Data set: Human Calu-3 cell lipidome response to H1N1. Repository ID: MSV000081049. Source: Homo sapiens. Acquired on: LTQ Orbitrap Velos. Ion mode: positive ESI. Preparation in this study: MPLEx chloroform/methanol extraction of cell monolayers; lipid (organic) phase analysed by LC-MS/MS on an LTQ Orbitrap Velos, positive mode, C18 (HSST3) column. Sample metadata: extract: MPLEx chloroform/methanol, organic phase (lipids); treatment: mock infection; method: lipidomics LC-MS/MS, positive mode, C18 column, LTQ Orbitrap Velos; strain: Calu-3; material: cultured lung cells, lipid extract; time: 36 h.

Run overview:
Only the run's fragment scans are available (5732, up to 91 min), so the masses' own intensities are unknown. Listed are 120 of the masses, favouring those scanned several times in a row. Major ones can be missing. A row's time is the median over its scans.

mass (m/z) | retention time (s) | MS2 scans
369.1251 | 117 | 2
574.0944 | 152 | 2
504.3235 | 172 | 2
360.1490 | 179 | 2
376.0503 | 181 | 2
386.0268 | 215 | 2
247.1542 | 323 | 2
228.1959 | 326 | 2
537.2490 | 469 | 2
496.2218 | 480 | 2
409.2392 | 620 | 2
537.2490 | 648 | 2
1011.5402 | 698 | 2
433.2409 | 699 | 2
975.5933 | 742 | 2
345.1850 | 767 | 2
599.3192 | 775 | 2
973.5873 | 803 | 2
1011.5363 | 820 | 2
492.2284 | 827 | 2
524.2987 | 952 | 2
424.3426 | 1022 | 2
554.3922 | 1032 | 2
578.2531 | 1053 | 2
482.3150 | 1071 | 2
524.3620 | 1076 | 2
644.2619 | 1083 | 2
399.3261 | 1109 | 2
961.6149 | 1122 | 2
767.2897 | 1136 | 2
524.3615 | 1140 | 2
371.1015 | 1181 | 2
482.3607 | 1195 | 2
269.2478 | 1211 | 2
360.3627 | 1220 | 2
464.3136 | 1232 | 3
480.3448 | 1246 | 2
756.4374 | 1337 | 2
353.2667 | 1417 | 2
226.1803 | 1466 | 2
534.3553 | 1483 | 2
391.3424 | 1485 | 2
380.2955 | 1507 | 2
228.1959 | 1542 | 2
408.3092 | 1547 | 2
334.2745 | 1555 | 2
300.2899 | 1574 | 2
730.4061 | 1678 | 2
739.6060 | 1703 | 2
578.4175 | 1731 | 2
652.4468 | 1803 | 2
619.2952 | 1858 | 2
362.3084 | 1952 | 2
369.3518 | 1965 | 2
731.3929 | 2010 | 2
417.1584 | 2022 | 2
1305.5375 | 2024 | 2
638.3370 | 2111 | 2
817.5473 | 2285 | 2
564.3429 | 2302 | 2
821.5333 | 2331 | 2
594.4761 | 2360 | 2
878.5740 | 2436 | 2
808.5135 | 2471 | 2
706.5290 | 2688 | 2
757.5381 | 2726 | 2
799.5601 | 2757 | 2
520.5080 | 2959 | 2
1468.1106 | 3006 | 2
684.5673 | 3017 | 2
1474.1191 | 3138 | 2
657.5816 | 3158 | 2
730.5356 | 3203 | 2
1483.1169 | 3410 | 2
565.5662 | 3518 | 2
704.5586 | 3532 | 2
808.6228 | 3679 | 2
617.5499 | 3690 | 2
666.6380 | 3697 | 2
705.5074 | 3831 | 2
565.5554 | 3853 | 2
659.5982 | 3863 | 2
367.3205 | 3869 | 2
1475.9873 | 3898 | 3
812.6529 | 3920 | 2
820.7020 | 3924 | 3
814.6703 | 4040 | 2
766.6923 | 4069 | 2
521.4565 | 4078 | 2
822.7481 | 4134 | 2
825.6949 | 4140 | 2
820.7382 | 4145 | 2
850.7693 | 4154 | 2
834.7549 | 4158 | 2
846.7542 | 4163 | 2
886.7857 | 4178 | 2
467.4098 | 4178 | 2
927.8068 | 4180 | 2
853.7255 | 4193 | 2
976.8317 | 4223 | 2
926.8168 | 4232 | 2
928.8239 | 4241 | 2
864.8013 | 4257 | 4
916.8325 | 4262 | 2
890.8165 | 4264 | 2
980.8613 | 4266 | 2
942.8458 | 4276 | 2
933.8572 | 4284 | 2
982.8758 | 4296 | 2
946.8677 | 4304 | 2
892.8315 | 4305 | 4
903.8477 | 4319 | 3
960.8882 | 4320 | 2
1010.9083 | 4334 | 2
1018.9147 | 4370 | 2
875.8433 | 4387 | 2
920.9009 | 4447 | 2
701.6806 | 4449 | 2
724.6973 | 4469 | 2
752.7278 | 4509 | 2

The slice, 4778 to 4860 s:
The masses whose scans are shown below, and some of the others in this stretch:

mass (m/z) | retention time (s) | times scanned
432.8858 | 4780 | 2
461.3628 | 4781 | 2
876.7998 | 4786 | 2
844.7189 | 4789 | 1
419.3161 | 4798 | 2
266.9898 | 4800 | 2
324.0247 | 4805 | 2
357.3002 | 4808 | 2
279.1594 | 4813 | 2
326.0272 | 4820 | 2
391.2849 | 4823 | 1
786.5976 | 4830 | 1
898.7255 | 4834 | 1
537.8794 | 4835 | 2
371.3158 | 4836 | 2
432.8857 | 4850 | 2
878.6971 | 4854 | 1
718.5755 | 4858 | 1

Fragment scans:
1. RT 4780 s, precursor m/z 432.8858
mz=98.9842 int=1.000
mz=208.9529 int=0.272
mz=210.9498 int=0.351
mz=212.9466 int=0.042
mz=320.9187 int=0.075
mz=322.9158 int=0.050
Reads as inorganic or metal-containing ion.

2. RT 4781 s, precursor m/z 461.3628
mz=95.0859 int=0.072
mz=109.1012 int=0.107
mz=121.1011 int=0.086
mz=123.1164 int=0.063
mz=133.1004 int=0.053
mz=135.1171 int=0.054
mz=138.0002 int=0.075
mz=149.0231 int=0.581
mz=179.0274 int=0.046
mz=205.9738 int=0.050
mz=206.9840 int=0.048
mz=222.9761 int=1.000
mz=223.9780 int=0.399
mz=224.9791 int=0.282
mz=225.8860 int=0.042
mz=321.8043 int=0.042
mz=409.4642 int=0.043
Small ions: 135.1171 C10H15+, 123.1164 C9H15+, 121.1011 C9H13+, 109.1012 C8H13+, 95.0859 C7H11+. Formula: undetermined. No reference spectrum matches.

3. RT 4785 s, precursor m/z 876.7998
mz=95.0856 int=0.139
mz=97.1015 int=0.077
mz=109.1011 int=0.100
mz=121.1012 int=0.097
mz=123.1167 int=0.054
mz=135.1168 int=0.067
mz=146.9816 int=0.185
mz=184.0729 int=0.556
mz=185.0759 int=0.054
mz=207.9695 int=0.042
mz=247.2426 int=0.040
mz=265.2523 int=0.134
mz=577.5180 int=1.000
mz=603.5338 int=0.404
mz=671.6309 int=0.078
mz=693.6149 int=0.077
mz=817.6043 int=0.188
Lipid: TG 52:2 (C55H102O6, [M+NH4]+). Sum composition; the individual chains are not resolved.
Assigned peaks:
- m/z 671.6309 C45H83O3+
- m/z 603.5338 C39H71O4+
- m/z 577.5180 C37H69O4+
- m/z 265.2523 C18H33O+
- m/z 247.2426 C18H31+
- m/z 135.1168 C10H15+
- m/z 123.1167 C9H15+
- m/z 121.1012 C9H13+
- m/z 109.1011 C8H13+
- m/z 97.1015 C7H13+
- m/z 95.0856 C7H11+

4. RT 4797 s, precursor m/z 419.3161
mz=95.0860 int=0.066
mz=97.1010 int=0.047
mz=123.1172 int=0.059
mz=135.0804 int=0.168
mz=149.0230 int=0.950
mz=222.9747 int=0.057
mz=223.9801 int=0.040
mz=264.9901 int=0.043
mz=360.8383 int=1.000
Likely formula C26H42O4 ([M+H]+, ion C26H43O4+).
Assigned peaks:
- m/z 149.0230 C8H5O3+
- m/z 135.0804 C9H11O+
- m/z 123.1172 C9H15+
- m/z 97.1010 C7H13+
- m/z 95.0860 C7H11+

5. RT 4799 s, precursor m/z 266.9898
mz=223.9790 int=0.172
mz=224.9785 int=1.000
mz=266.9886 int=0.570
Reads as inorganic or metal-containing ion.

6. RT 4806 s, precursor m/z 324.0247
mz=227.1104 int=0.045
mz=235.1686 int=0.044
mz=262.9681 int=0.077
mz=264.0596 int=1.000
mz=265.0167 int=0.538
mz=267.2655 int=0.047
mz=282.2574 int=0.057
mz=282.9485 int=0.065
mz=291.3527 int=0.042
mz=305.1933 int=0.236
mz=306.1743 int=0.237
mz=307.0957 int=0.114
Reads as inorganic or metal-containing ion. A better scan would help confirm this.

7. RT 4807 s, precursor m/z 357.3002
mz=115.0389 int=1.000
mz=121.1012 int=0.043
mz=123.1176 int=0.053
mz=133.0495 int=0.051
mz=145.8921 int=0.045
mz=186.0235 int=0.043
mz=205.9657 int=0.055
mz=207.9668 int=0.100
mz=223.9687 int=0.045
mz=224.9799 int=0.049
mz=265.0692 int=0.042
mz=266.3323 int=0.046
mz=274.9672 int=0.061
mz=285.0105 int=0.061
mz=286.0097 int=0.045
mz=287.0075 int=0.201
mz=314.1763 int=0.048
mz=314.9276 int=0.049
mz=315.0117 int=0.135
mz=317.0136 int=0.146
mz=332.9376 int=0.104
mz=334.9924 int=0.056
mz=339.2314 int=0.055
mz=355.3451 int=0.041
Likely formula C21H40O4 ([M+H]+, ion C21H41O4+). Likely class: Fatty Acyls.
Chance of each structure for C21H40O4 [M+H]+:
- 5-hexadecoxy-5-oxopentanoic acid, CCCCCCCCCCCCCCCCOC(=O)CCCC(=O)O 13%
- bis(2-ethylhexyl) pentanedioate, CCCCC(CC)COC(=O)CCCC(=O)OCC(CC)CCCC 7%
- none of these 80%
Assigned peaks:
- m/z 133.0495 C5H9O4+
- m/z 123.1176 C9H15+
- m/z 121.1012 C9H13+
- m/z 115.0389 C5H7O3+

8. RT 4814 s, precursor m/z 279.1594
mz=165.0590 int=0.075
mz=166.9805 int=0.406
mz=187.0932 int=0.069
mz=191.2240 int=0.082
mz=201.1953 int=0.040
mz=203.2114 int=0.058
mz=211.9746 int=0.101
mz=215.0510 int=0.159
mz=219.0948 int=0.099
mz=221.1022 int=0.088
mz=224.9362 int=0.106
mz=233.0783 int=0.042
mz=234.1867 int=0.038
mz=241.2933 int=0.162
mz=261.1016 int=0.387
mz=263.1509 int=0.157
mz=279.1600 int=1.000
The ion is C16H23O4+. A better scan would help confirm this.

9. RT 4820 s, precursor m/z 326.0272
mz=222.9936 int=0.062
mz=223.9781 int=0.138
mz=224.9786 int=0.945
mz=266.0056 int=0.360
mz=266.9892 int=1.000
Reads as inorganic or metal-containing ion. A better scan would help confirm this.

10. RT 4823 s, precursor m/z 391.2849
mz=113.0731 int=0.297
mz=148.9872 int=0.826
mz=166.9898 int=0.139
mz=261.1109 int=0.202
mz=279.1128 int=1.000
Tentative composition C24H39O4+. A better scan would help confirm this. Some main peaks are unassigned, so the spectrum may be mixed.

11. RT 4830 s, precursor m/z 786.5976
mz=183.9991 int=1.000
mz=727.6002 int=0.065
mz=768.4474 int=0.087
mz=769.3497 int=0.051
Tentative composition C44H85NO8P+. A better scan would help confirm this.

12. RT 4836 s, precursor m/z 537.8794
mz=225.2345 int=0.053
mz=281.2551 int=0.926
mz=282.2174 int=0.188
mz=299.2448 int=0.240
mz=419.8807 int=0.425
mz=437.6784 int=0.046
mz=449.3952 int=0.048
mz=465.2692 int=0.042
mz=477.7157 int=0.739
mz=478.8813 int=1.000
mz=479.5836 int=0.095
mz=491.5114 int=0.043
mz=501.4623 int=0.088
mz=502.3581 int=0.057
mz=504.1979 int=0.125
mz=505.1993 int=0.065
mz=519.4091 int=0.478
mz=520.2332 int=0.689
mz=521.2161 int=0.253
Reads as inorganic or metal-containing ion. A better scan would help confirm this.

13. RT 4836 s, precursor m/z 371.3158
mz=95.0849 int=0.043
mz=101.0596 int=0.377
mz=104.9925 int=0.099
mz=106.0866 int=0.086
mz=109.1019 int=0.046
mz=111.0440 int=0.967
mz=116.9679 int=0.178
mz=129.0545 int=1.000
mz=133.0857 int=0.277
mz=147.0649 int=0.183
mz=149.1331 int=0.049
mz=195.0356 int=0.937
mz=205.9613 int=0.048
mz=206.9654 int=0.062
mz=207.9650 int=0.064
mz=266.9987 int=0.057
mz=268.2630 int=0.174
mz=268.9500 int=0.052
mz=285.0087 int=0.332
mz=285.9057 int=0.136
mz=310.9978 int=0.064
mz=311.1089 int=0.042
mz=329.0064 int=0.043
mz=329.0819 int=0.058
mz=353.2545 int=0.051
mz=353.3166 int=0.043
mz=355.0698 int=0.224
Tentatively Di(2-ethylhexyl) adipate, CCCCC(CC)COC(=O)CCCCC(=O)OCC(CC)CCCC (C22H42O4, [M+H]+). Likely class: Fatty Acyls.
Chance of each structure for C22H42O4 [M+H]+:
- Di(2-ethylhexyl) adipate, CCCCC(CC)COC(=O)CCCCC(=O)OCC(CC)CCCC 66%
- Dioctyl adipate, CCCCCCCCOC(=O)CCCCC(=O)OCCCCCCCC 8%
- 6-hexadecoxy-6-oxohexanoic acid, CCCCCCCCCCCCCCCCOC(=O)CCCCC(=O)O 3%
- none of these 23%
Assigned peaks:
- m/z 149.1331 C11H17+
- m/z 147.0649 C6H11O4+
- m/z 129.0545 C6H9O3+
- m/z 111.0440 C6H7O2+
- m/z 109.1019 C8H13+
- m/z 101.0596 C5H9O2+
- m/z 95.0849 C7H11+

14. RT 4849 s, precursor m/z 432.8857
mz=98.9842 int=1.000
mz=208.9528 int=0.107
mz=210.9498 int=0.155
Reads as inorganic or metal-containing ion.

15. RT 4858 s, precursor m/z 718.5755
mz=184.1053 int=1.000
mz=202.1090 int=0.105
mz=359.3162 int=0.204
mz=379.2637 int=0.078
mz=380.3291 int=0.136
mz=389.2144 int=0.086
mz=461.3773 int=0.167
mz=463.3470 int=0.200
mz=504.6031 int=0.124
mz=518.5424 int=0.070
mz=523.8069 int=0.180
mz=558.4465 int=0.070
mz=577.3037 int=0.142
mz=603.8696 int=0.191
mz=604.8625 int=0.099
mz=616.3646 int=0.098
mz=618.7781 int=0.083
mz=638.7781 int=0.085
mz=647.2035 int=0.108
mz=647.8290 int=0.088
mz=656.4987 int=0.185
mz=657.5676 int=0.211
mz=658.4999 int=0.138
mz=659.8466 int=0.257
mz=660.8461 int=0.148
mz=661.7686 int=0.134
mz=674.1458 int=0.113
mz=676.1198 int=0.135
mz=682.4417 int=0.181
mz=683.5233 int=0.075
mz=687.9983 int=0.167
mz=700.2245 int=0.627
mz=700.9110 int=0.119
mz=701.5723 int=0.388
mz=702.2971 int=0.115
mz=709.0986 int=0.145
Tentative composition C40H81NO7P+.

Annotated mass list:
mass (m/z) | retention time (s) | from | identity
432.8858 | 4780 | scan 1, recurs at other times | probably an inorganic or metal-containing ion (perhaps background, or a peak's tail)
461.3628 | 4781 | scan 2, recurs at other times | no label (perhaps background, or a peak's tail)
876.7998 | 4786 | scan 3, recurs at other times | TG 52:2, C55H102O6 [M+NH4]+ (perhaps background, or a peak's tail)
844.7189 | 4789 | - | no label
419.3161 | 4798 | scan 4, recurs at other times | probably C26H42O4 [M+H]+ (perhaps background, or a peak's tail)
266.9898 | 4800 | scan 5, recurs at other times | probably an inorganic or metal-containing ion (perhaps background, or a peak's tail)
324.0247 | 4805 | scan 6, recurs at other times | probably an inorganic or metal-containing ion (perhaps background, or a peak's tail)
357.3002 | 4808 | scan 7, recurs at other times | probably C21H40O4 [M+H]+ (perhaps background, or a peak's tail)
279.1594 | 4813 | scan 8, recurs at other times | probably C16H23O4+ (perhaps background, or a peak's tail)
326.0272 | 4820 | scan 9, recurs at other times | probably an inorganic or metal-containing ion (perhaps background, or a peak's tail)
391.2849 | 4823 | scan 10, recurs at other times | tentatively C24H39O4+ (the spectrum may be mixed) (perhaps background, or a peak's tail)
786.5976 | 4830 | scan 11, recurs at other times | tentatively C44H85NO8P+ (perhaps background, or a peak's tail)
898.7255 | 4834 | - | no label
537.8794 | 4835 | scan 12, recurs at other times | probably an inorganic or metal-containing ion (perhaps background, or a peak's tail)
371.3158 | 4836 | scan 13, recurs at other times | tentatively Di(2-ethylhexyl) adipate, C22H42O4 [M+H]+, usually a lab contaminant (perhaps background, or a peak's tail)
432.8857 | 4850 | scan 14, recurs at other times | probably an inorganic or metal-containing ion (perhaps background, or a peak's tail)
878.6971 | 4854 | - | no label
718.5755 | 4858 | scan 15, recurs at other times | tentatively C40H81NO7P+ (perhaps background, or a peak's tail)